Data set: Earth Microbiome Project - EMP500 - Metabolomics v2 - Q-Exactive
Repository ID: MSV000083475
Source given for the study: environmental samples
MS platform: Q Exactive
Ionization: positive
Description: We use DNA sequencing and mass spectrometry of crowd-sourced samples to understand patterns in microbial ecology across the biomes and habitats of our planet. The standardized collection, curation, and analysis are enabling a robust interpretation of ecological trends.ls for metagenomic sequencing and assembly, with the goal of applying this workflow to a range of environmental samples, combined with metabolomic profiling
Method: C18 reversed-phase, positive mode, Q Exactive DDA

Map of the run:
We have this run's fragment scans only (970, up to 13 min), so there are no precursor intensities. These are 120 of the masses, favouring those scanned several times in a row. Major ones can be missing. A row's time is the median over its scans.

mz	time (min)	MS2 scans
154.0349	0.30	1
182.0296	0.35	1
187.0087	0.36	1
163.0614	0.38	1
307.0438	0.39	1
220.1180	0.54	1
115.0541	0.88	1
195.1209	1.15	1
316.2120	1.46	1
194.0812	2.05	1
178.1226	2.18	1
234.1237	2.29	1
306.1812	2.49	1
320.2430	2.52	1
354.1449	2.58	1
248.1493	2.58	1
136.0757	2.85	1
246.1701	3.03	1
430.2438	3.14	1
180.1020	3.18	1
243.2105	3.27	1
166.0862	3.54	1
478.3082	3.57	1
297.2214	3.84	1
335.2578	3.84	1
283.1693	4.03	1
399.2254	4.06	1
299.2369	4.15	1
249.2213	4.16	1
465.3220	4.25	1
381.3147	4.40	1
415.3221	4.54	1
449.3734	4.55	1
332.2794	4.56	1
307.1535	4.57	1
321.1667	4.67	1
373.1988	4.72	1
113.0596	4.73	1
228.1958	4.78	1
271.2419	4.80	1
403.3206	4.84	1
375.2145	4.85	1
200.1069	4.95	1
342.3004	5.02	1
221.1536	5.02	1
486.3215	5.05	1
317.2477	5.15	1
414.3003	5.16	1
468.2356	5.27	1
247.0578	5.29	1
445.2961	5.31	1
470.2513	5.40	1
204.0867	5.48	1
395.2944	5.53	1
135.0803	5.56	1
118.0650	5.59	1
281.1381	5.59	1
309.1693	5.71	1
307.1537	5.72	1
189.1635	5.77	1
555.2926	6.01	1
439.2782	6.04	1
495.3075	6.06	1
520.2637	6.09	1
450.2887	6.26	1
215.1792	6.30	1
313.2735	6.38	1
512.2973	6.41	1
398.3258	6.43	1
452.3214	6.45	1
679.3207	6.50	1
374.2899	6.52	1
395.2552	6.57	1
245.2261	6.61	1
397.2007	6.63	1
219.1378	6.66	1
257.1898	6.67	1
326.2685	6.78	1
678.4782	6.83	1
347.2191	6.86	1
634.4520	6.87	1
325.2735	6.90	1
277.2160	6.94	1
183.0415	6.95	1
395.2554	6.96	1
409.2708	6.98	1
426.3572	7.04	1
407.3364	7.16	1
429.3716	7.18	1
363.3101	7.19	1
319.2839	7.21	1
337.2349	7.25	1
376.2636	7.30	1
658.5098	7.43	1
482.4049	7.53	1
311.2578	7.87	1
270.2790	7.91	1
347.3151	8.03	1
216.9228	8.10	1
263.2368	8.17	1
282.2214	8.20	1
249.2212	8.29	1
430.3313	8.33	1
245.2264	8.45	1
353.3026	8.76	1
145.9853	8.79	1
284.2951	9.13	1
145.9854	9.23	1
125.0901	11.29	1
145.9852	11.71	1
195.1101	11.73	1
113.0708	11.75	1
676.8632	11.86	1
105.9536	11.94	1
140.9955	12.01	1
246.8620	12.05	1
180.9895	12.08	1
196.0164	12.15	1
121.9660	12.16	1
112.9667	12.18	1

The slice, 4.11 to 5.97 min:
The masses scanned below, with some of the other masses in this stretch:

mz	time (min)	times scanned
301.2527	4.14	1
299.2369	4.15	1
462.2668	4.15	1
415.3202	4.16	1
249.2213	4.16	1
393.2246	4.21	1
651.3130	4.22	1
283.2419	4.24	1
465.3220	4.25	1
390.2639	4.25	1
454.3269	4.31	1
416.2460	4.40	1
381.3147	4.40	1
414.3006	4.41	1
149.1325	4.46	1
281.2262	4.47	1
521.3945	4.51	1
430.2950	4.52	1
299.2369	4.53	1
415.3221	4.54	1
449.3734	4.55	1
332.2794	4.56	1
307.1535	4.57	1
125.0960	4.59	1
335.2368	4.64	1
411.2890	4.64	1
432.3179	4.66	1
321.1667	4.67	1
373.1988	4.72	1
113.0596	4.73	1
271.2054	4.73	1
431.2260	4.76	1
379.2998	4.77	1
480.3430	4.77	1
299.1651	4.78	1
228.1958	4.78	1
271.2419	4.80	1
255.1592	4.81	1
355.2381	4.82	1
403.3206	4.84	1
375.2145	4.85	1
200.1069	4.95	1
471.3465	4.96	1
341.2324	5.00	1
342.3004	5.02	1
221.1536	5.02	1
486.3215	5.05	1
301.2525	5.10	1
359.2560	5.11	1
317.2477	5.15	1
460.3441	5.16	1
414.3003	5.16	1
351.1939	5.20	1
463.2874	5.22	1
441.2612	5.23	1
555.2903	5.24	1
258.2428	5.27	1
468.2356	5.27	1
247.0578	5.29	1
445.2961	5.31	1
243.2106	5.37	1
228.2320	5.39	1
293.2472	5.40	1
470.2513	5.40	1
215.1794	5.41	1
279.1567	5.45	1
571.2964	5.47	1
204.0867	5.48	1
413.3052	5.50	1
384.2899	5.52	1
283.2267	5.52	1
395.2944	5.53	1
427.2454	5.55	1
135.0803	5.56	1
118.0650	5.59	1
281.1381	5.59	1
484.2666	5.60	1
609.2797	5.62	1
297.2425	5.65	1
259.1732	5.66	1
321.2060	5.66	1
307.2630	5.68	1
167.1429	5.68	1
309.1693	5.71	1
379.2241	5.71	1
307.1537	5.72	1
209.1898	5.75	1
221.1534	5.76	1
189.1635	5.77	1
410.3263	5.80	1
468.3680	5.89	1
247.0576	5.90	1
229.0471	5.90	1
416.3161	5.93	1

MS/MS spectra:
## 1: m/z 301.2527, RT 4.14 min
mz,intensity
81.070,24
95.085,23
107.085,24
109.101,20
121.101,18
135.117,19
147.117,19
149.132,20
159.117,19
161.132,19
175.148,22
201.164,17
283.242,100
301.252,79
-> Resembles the [M+H-H2O]+ spectrum of 22R-hydroxycholesterol (LMST01010086) (CC(C)CCC(O)C(C)C1CCC2C3CC=C4CC(O)CCC4(C)C3CCC12C, m/z 385.3465); the precursor differs by -C6H12. 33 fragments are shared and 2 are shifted. That gives C21H33O+. The formula is firmer than the structure.
Fragment ions:
- 81.070 C6H9+
- 95.085 C7H11+
- 107.085 C8H11+
- 109.101 C8H13+
- 121.101 C9H13+
- 135.117 C10H15+
- 147.117 C11H15+
- 149.132 C11H17+
- 159.117 C12H15+
- 161.132 C12H17+
- 175.148 C13H19+
- 201.164 C15H21+
- 283.242 C21H31+ (H2O lost)
- 301.252 C21H33O+ precursor

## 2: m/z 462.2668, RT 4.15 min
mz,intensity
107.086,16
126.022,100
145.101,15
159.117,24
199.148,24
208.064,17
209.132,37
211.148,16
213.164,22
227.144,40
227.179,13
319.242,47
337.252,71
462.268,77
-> Best ion formula, uncertain: C26H40NO4S+. (p = 0.64).
Fragment ions:
- 107.086 C8H11+
- 126.022 C2H8NO3S+
- 145.101 C11H13+
- 159.117 C12H15+
- 199.148 C15H19+
- 208.064 C7H14NO4S+
- 209.132 C16H17+
- 211.148 C16H19+
- 213.164 C16H21+
- 227.144 C16H19O+
- 227.179 C17H23+
- 319.242 C24H31+
- 337.252 C24H33O+
- 462.268 C26H40NO4S+ precursor

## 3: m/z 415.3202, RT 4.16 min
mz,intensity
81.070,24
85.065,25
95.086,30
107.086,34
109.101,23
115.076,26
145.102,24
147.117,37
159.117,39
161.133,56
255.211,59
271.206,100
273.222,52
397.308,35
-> Level 3: related to the [M+H]+ ion of 24-oxocholesterol (LMST01010133), CC(C)C(=O)CCC(C)C1CCC2C3CC=C4CC(O)CCC4(C)C3CCC12C, with +O -H2 (+13.9793 Da). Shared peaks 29, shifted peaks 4. So [M+H]+ of C27H42O3. The formula is firmer than the structure.
Fragment ions:
- 81.070 C6H9+
- 85.065 C5H9O+
- 95.086 C7H11+
- 107.086 C8H11+
- 109.101 C8H13+
- 145.102 C11H13+
- 147.117 C11H15+
- 159.117 C12H15+
- 161.133 C12H17+
- 255.211 C19H27+
- 271.206 C19H27O+
- 273.222 C19H29O+

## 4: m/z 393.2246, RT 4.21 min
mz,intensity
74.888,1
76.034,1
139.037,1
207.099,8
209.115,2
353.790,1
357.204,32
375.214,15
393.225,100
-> Ion C20H34NaO6+, likely [M+Na]+ of C20H34O6; structure open. (p = 0.99). Class: Fatty Acyls.
Fragment ions:
- 207.099 C10H16NaO3+
- 209.115 C10H18NaO3+
- 375.214 C20H32NaO5+ (H2O lost)
- 393.225 C20H34NaO6+ precursor

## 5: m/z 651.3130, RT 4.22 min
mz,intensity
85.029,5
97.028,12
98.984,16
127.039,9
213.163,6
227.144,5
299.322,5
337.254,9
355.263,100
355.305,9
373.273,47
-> Best ion formula, uncertain: C30H52O13P+. (p = 0.59).
Fragment ions:
- 85.029 C4H5O2+
- 97.028 C5H5O2+
- 98.984 H4O4P+
- 127.039 C6H7O3+
- 213.163 C16H21+
- 355.263 C24H35O2+
- 373.273 C24H37O3+

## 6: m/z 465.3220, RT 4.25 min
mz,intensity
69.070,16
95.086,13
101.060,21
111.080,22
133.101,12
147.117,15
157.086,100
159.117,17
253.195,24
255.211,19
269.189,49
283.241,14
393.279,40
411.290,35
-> Ion formula C27H45O6+; adduct and structure open. (p = 0.95).
Fragment ions:
- 69.070 C5H9+
- 95.086 C7H11+
- 101.060 C5H9O2+
- 111.080 C7H11O+
- 133.101 C10H13+
- 147.117 C11H15+
- 157.086 C8H13O3+
- 159.117 C12H15+
- 253.195 C19H25+
- 255.211 C19H27+
- 283.241 C21H31+
- 393.279 C27H37O2+
- 411.290 C27H39O3+ (3 H2O lost)

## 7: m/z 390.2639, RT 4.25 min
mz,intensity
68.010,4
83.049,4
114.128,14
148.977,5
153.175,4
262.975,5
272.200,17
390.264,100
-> Ion C23H36NO4+, likely [M+H]+ of C23H35NO4; structure open. (p = 0.70).
Fragment ions:
- 83.049 C5H7O+
- 114.128 C7H16N+
- 272.200 C18H26NO+
- 390.264 C23H36NO4+ precursor

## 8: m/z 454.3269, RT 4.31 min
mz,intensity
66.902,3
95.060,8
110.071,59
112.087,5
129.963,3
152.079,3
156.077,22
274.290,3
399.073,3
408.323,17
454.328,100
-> Ion C24H44N3O5+, likely [M+H]+ of C24H43N3O5; structure open. (p = 0.72).
Fragment ions:
- 95.060 C5H7N2+
- 110.071 C5H8N3+
- 112.087 C5H10N3+
- 156.077 C6H10N3O2+
- 408.323 C23H42N3O3+ (CH2O2 lost)
- 454.328 C24H44N3O5+ precursor

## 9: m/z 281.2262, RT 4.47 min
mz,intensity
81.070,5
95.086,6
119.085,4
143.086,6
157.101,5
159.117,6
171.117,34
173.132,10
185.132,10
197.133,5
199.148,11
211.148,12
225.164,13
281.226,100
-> Ion formula C21H29+; adduct and structure open. (p = 1.00).
Fragment ions:
- 81.070 C6H9+
- 95.086 C7H11+
- 119.085 C9H11+
- 143.086 C11H11+
- 157.101 C12H13+
- 159.117 C12H15+
- 171.117 C13H15+
- 173.132 C13H17+
- 185.132 C14H17+ (C7H12 lost)
- 197.133 C15H17+ (C6H12 lost)
- 199.148 C15H19+ (C6H10 lost)
- 211.148 C16H19+ (C5H10 lost)
- 225.164 C17H21+ (C4H8 lost)
- 281.226 C21H29+ precursor

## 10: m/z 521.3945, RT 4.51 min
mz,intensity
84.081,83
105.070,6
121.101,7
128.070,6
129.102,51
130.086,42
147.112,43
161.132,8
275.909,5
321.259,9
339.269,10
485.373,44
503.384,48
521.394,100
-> Ion C30H53N2O5+, likely [M+H]+ of C30H52N2O5; structure open. (p = 0.95). Class: Steroids and steroid derivatives.
Fragment ions:
- 84.081 C5H10N+
- 105.070 C8H9+
- 121.101 C9H13+
- 128.070 C6H10NO2+
- 129.102 C6H13N2O+
- 130.086 C6H12NO2+
- 147.112 C6H15N2O2+
- 161.132 C12H17+
- 485.373 C30H49N2O3+ (2 H2O lost)
- 503.384 C30H51N2O4+ (H2O lost)
- 521.394 C30H53N2O5+ precursor

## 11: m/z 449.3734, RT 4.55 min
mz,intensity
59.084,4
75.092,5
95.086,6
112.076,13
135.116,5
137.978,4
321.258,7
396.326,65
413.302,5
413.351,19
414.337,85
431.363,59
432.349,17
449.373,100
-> Ion C27H49N2O3+, likely [M+H]+ of C27H48N2O3; structure open. (p = 0.91). Class: Steroids and steroid derivatives.
Ranked candidates for C27H48N2O3 [M+H]+:
- CC(CCC(=O)NCCCN)C1CCC2C3CCC4CC(O)CCC4(C)C3CC(O)C12C (in silico): 10%
- CC(CCC(=O)NCCCN)C1CCC2C3C(O)CC4CCCCC4(C)C3CC(O)C12C (in silico): 9%
- not listed: 81%
Fragment ions:
- 75.092 C3H11N2+
- 95.086 C7H11+
- 112.076 C6H10NO+
- 135.116 C10H15+
- 321.258 C24H33+
- 396.326 C27H42NO+ (2 H2O + NH3 lost)
- 413.351 C27H45N2O+ (2 H2O lost)
- 414.337 C27H44NO2+ (H2O + NH3 lost)
- 431.363 C27H47N2O2+ (H2O lost)
- 449.373 C27H49N2O3+ precursor

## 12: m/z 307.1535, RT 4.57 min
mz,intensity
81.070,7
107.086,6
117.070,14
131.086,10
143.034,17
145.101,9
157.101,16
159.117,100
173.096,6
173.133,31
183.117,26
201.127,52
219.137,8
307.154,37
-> Ion formula C17H23O5+; adduct and structure open. (p = 0.99). Class: Prenol lipids.
Fragment ions:
- 81.070 C6H9+
- 107.086 C8H11+
- 117.070 C9H9+
- 131.086 C10H11+
- 143.034 C6H7O4+
- 145.101 C11H13+
- 157.101 C12H13+
- 159.117 C12H15+
- 173.096 C12H13O+
- 173.133 C13H17+
- 183.117 C14H15+
- 201.127 C14H17O+
- 219.137 C14H19O2+ (C3H4O3 lost)
- 307.154 C17H23O5+ precursor

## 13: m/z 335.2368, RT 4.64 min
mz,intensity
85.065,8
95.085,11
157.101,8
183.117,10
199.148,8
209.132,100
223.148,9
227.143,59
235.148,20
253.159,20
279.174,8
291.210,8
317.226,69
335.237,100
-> Best ion formula, uncertain: C24H31O+. (p = 0.85).
Fragment ions:
- 85.065 C5H9O+
- 95.085 C7H11+
- 157.101 C12H13+
- 183.117 C14H15+
- 199.148 C15H19+
- 209.132 C16H17+
- 223.148 C17H19+
- 227.143 C16H19O+
- 235.148 C18H19+
- 253.159 C18H21O+ (C6H10 lost)
- 279.174 C20H23O+ (C4H8 lost)
- 291.210 C22H27+ (C2H4O lost)
- 317.226 C24H29+ (H2O lost)
- 335.237 C24H31O+ precursor

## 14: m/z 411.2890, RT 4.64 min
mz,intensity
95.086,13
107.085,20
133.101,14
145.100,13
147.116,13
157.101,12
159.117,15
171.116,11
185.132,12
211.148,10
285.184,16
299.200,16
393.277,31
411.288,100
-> Level 3: related to the [M+H-H2O]+ ion of 9-acetyl-17-hydroxy-10,14-dimethyl-20-oxahexacyclo[11.9.0.0<2,10>.0<4,9>.0<14, 19>.0<19,21>]docosane, CC(=O)C12CCCCC1CC1C3CC4OC45CC(O)CCC5(C)C3CCC12C, with +C2H2O (+42.0106 Da). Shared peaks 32, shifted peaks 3. Ion formula C27H39O3+. The link is tentative.
Fragment ions:
- 95.086 C7H11+
- 107.085 C8H11+
- 133.101 C10H13+
- 145.100 C11H13+
- 147.116 C11H15+
- 157.101 C12H13+
- 159.117 C12H15+
- 171.116 C13H15+
- 185.132 C14H17+
- 211.148 C16H19+
- 393.277 C27H37O2+ (H2O lost)
- 411.288 C27H39O3+ precursor

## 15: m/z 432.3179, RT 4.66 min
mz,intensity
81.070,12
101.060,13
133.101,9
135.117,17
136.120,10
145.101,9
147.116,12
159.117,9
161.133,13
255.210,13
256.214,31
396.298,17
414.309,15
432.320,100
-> Best ion formula, uncertain: C27H43O4+. What was isolated is the M+1 isotope of that ion. (p = 0.85)

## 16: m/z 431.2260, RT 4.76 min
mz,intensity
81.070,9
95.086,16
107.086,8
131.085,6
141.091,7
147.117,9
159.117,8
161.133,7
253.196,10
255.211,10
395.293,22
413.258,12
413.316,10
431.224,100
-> Fragments with one fitting formula: 161.133 C12H17+, 159.117 C12H15+, 147.117 C11H15+, 141.091 C8H13O2+, 131.085 C10H11+, 107.086 C8H11+, 95.086 C7H11+, 81.070 C6H9+.

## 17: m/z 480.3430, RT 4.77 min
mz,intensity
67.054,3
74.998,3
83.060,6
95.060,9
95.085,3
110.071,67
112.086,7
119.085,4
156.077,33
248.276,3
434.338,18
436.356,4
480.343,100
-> Ion C26H46N3O5+, likely [M+H]+ of C26H45N3O5; structure open. (p = 0.97).
Ranked candidates for C26H45N3O5 [M+H]+:
- O=C(O)CCCCCCCCCCCCCCCCCCC(=O)NC(Cc1cnc[nH]1)C(=O)O (in silico): 23%
- not listed: 77%
Fragment ions:
- 67.054 C5H7+
- 83.060 C4H7N2+
- 95.060 C5H7N2+
- 95.085 C7H11+
- 110.071 C5H8N3+
- 112.086 C5H10N3+
- 119.085 C9H11+
- 156.077 C6H10N3O2+
- 434.338 C25H44N3O3+ (CH2O2 lost)
- 480.343 C26H46N3O5+ precursor

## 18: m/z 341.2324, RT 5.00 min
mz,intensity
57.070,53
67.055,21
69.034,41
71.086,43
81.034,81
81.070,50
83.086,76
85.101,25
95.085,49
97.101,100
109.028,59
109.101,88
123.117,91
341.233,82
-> Ion formula C19H33O5+; adduct and structure open. This ion alone may not settle the call. (p = 0.94).
Fragment ions:
- 57.070 C4H9+
- 67.055 C5H7+
- 69.034 C4H5O+
- 71.086 C5H11+
- 81.034 C5H5O+
- 81.070 C6H9+
- 83.086 C6H11+
- 85.101 C6H13+
- 95.085 C7H11+
- 97.101 C7H13+
- 109.028 C6H5O2+
- 109.101 C8H13+
- 123.117 C9H15+
- 341.233 C19H33O5+ precursor

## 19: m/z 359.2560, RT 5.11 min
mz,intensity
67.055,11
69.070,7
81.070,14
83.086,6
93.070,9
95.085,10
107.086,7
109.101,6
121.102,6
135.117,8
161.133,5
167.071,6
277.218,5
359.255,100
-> Ion formula C21H36NaO3+; adduct and structure open. This ion alone may not settle the call. (p = 0.90).
Fragment ions:
- 67.055 C5H7+
- 69.070 C5H9+
- 81.070 C6H9+
- 83.086 C6H11+
- 93.070 C7H9+
- 95.085 C7H11+
- 107.086 C8H11+
- 109.101 C8H13+
- 121.102 C9H13+
- 135.117 C10H15+
- 161.133 C12H17+
- 359.255 C21H36NaO3+ precursor

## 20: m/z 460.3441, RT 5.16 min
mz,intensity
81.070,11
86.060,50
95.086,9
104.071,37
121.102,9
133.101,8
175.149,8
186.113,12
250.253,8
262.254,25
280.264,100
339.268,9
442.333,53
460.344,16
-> Precursor loses H2O to 442.333. Fragments with one fitting formula: 133.101 C10H13+, 121.102 C9H13+, 104.071 C4H10NO2+, 95.086 C7H11+, 86.060 C4H8NO+, 81.070 C6H9+.

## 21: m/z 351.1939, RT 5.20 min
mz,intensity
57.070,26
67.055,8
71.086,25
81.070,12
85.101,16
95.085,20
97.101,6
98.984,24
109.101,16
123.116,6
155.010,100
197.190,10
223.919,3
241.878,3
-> Tentatively the lipid LPA 13:0 (C16H33O7P, [M+H-H2O]+). (p = 0.52).
Fragment ions:
- 57.070 C4H9+
- 67.055 C5H7+
- 71.086 C5H11+
- 81.070 C6H9+
- 85.101 C6H13+
- 95.085 C7H11+
- 97.101 C7H13+
- 98.984 H4O4P+
- 109.101 C8H13+
- 123.116 C9H15+
- 155.010 C3H8O5P+
- 197.190 C13H25O+

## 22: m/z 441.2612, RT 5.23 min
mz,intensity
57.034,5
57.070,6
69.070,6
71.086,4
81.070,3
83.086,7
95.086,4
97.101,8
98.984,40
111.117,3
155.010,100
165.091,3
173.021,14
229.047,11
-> Tentatively the lipid LPG O-14:1 (C20H41O8P, [M+H]+). (p = 0.64).
Fragment ions:
- 57.034 C3H5O+
- 57.070 C4H9+
- 69.070 C5H9+
- 83.086 C6H11+
- 97.101 C7H13+
- 98.984 H4O4P+
- 155.010 C3H8O5P+
- 173.021 C3H10O6P+
- 229.047 C6H14O7P+

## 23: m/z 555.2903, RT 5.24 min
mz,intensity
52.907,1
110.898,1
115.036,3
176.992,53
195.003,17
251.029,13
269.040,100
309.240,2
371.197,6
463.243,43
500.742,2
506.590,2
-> No annotation.

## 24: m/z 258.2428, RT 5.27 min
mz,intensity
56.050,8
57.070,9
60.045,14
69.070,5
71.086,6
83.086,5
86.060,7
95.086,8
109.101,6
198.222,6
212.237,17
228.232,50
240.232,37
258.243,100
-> Ion formula C15H32NO2+; adduct and structure open. (p = 1.00).
Fragment ions:
- 56.050 C3H6N+
- 57.070 C4H9+
- 60.045 C2H6NO+
- 69.070 C5H9+
- 71.086 C5H11+
- 83.086 C6H11+
- 86.060 C4H8NO+
- 95.086 C7H11+
- 109.101 C8H13+
- 198.222 C13H28N+ (C2H4O2 lost)
- 212.237 C14H30N+ (CH2O2 lost)
- 228.232 C14H30NO+ (CH2O lost)
- 240.232 C15H30NO+ (H2O lost)
- 258.243 C15H32NO2+ precursor

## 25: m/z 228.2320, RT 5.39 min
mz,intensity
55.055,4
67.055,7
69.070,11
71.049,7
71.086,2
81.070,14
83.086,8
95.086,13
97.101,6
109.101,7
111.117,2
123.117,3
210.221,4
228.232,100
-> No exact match. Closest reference: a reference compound, CCCCCCCCCCCCCC(=O)CN ([M+H]+ 242.2478), shifted by -14.0157 (-CH2). 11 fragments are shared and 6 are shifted. Formula C14H29NO, [M+H]+. Likely change: one CH2 fewer (demethylated form or lower homolog). Treat the relationship as a lead only.
Fragment ions:
- 55.055 C4H7+
- 67.055 C5H7+
- 69.070 C5H9+
- 71.049 C4H7O+
- 71.086 C5H11+
- 81.070 C6H9+
- 83.086 C6H11+
- 95.086 C7H11+
- 97.101 C7H13+
- 109.101 C8H13+
- 111.117 C8H15+
- 123.117 C9H15+
- 210.221 C14H28N+ (H2O lost)
- 228.232 C14H30NO+ precursor

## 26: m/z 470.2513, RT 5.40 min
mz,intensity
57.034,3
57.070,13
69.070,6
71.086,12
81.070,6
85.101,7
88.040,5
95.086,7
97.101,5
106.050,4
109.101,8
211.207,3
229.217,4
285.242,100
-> Ion formula C20H41NO9P+; adduct and structure open. (p = 1.00). Class: Glycerophospholipids.
Fragment ions:
- 57.070 C4H9+
- 69.070 C5H9+
- 71.086 C5H11+
- 81.070 C6H9+
- 85.101 C6H13+
- 88.040 C3H6NO2+
- 95.086 C7H11+
- 97.101 C7H13+
- 109.101 C8H13+
- 229.217 C14H29O2+
- 285.242 C17H33O3+

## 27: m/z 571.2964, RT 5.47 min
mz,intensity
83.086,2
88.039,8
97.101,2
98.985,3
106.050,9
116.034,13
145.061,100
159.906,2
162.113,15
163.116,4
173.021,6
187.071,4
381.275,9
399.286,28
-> Best ion formula, uncertain: C24H48N2O11P+. (p = 0.66). Class: Carboxylic acids and derivatives.
Fragment ions:
- 88.039 C3H6NO2+
- 106.050 C3H8NO3+
- 116.034 C4H6NO3+
- 145.061 C5H9N2O3+
- 162.113 C7H16NO3+
- 173.021 C3H10O6P+
- 187.071 C7H11N2O4+

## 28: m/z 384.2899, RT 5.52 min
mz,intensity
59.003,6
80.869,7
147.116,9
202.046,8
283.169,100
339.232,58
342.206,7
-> Ion formula C25H38NO2+; adduct and structure open. (p = 0.97). Class: Benzene and substituted derivatives.
Fragment ions:
- 283.169 C19H23O2+
- 339.232 C23H31O2+ (C2H7N lost)

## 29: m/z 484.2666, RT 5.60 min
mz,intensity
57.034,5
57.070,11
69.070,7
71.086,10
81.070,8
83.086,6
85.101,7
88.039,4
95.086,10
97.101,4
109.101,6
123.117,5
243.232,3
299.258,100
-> Ion formula C21H43NO9P+; adduct and structure open. (p = 1.00). Class: Glycerophospholipids.
Fragment ions:
- 57.034 C3H5O+
- 57.070 C4H9+
- 69.070 C5H9+
- 71.086 C5H11+
- 81.070 C6H9+
- 83.086 C6H11+
- 85.101 C6H13+
- 88.039 C3H6NO2+
- 95.086 C7H11+
- 97.101 C7H13+
- 109.101 C8H13+
- 123.117 C9H15+
- 299.258 C18H35O3+

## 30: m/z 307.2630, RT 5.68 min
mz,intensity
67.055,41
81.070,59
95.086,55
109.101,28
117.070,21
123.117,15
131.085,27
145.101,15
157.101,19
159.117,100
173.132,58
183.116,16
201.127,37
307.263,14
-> Ion C20H35O2+, likely [M+H]+ of C20H34O2; structure open. (p = 0.91). Class: Fatty Acyls.
Fragment ions:
- 67.055 C5H7+
- 81.070 C6H9+
- 95.086 C7H11+
- 109.101 C8H13+
- 117.070 C9H9+
- 123.117 C9H15+
- 131.085 C10H11+
- 145.101 C11H13+
- 157.101 C12H13+
- 159.117 C12H15+
- 307.263 C20H35O2+ precursor

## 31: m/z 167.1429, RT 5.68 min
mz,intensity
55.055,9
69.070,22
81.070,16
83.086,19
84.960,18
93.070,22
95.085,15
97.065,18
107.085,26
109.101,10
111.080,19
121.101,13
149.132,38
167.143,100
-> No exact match. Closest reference: Citronellic acid, CC(C)=CCCC(C)CC(=O)O ([M+H-H2O]+ 153.1274), shifted by +14.0157 (+CH2). 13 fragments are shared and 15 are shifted. Ion formula C11H19O+. Most simply one more CH2 (methylated form or homolog), position undetermined. Treat the relationship as a lead only.
Fragment ions:
- 55.055 C4H7+
- 69.070 C5H9+ (C6H10O lost)
- 81.070 C6H9+ (C5H10O lost)
- 83.086 C6H11+ (C5H8O lost)
- 93.070 C7H9+ (C4H10O lost)
- 95.085 C7H11+ (C4H8O lost)
- 97.065 C6H9O+ (C5H10 lost)
- 107.085 C8H11+ (C3H8O lost)
- 109.101 C8H13+ (C3H6O lost)
- 111.080 C7H11O+ (C4H8 lost)
- 121.101 C9H13+ (C2H6O lost)
- 149.132 C11H17+ (H2O lost)
- 167.143 C11H19O+ precursor

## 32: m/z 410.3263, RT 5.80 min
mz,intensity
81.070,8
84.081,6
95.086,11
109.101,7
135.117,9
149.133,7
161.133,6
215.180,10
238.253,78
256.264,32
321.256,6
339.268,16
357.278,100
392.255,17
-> Ion formula C24H44NO4+; adduct and structure open. (p = 1.00). Class: Steroids and steroid derivatives.
Fragment ions:
- 81.070 C6H9+
- 95.086 C7H11+
- 109.101 C8H13+
- 135.117 C10H15+
- 149.133 C11H17+
- 161.133 C12H17+
- 215.180 C16H23+
- 238.253 C16H32N+
- 256.264 C16H34NO+
- 321.256 C24H33+
- 339.268 C24H35O+
- 357.278 C24H37O2+ (2 H2O + NH3 lost)

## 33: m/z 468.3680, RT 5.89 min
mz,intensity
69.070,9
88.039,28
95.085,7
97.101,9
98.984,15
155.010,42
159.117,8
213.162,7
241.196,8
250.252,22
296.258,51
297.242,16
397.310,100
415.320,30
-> Ion formula C27H50NO5+; adduct and structure open. (p = 1.00). Class: Steroids and steroid derivatives.
Fragment ions:
- 69.070 C5H9+
- 95.085 C7H11+
- 97.101 C7H13+
- 159.117 C12H15+
- 241.196 C18H25+
- 250.252 C17H32N+
- 296.258 C18H34NO2+
- 297.242 C18H33O3+
- 397.310 C27H41O2+
- 415.320 C27H43O3+ (2 H2O + NH3 lost)

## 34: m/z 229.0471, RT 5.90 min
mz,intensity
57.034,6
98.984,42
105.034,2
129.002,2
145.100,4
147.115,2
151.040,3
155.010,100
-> Ion formula C6H14O7P+; adduct and structure open. (p = 0.97).
Fragment ions:
- 57.034 C3H5O+
- 98.984 H4O4P+
- 155.010 C3H8O5P+ (C3H6O2 lost)

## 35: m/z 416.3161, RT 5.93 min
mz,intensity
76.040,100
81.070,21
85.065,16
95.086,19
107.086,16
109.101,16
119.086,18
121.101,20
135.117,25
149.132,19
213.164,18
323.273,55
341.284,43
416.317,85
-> Neutral formula C26H43NO4 ([M+H-H2O]+); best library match Glycolithocholic acid, SMILES CC(CCC(=O)NCC(=O)O)C1CCC2C3CCC4CC(O)CCC4(C)C3CCC12C. (Lipids and lipid-like molecules / Steroids and steroid derivatives).
Fragment ions:
- 76.040 C2H6NO2+
- 81.070 C6H9+
- 85.065 C5H9O+
- 95.086 C7H11+
- 107.086 C8H11+
- 109.101 C8H13+
- 119.086 C9H11+
- 121.101 C9H13+
- 135.117 C10H15+
- 149.132 C11H17+
- 213.164 C16H21+
- 323.273 C24H35+ (C2H7NO3 lost)
- 341.284 C24H37O+ (C2H5NO2 lost)
- 416.317 C26H42NO3+ precursor

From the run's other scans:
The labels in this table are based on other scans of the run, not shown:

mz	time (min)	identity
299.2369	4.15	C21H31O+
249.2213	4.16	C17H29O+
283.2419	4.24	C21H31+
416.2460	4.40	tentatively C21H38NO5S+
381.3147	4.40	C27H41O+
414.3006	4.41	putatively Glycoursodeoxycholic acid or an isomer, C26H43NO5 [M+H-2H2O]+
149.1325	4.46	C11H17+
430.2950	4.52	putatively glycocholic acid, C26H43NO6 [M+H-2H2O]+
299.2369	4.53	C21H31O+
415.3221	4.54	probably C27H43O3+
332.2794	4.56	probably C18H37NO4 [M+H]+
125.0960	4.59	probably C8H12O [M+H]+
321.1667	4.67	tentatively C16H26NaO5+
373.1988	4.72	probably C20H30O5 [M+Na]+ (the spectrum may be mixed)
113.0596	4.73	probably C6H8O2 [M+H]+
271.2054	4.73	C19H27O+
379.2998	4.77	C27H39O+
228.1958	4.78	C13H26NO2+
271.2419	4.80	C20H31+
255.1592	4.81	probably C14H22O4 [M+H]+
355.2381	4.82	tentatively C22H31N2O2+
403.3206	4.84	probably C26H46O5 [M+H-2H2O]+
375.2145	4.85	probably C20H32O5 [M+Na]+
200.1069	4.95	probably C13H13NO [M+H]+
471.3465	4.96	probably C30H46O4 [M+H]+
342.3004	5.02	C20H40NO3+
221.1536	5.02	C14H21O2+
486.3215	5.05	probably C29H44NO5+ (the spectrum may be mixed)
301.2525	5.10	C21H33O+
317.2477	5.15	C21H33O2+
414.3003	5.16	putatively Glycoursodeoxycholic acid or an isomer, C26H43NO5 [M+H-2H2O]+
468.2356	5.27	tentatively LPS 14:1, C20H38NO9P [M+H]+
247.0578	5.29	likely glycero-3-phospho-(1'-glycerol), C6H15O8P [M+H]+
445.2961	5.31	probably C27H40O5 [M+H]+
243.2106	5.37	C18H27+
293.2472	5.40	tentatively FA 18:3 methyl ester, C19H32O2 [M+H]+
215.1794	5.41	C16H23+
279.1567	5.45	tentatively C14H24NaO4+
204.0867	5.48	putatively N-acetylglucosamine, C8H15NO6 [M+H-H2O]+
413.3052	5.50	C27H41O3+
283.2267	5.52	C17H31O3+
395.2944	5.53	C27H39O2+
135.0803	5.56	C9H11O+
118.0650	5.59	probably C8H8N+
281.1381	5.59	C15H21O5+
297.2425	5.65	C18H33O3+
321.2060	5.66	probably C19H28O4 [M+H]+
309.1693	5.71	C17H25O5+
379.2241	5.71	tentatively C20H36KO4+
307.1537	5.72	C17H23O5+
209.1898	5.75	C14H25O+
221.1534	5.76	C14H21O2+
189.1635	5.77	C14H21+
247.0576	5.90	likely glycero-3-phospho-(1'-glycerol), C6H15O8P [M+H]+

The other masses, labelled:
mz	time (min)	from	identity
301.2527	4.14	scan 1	C21H33O+
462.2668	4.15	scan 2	tentatively C26H40NO4S+
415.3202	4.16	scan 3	probably C27H42O3 [M+H]+
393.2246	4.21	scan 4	probably C20H34O6 [M+Na]+
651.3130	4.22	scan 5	tentatively C30H52O13P+
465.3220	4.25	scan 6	C27H45O6+
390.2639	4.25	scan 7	probably C23H35NO4 [M+H]+
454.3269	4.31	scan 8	probably C24H43N3O5 [M+H]+
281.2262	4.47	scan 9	C21H29+
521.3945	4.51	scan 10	probably C30H52N2O5 [M+H]+
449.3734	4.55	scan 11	probably C27H48N2O3 [M+H]+
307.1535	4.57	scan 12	C17H23O5+
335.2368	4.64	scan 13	tentatively C24H31O+
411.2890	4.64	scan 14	C27H39O3+
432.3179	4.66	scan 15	perhaps an isotope peak of C27H43O4+
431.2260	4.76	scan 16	no label
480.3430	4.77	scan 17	probably C26H45N3O5 [M+H]+
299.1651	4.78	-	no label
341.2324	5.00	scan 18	probably C19H33O5+
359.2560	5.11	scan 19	probably C21H36NaO3+
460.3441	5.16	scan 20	no label
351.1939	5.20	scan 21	tentatively LPA 13:0, C16H33O7P [M+H-H2O]+
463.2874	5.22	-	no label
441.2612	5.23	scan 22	tentatively LPG O-14:1, C20H41O8P [M+H]+
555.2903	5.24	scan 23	no label
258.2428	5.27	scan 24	C15H32NO2+
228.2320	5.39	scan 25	probably C14H29NO [M+H]+
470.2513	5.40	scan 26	C20H41NO9P+
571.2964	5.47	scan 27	tentatively C24H48N2O11P+
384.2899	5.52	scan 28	C25H38NO2+
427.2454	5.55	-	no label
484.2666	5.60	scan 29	C21H43NO9P+
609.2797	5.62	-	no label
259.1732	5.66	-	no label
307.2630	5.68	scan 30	probably C20H34O2 [M+H]+
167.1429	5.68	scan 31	C11H19O+
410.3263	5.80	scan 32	C24H44NO4+
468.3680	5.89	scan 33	C27H50NO5+
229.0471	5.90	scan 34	C6H14O7P+
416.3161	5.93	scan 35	putatively Glycolithocholic acid, C26H43NO4 [M+H-H2O]+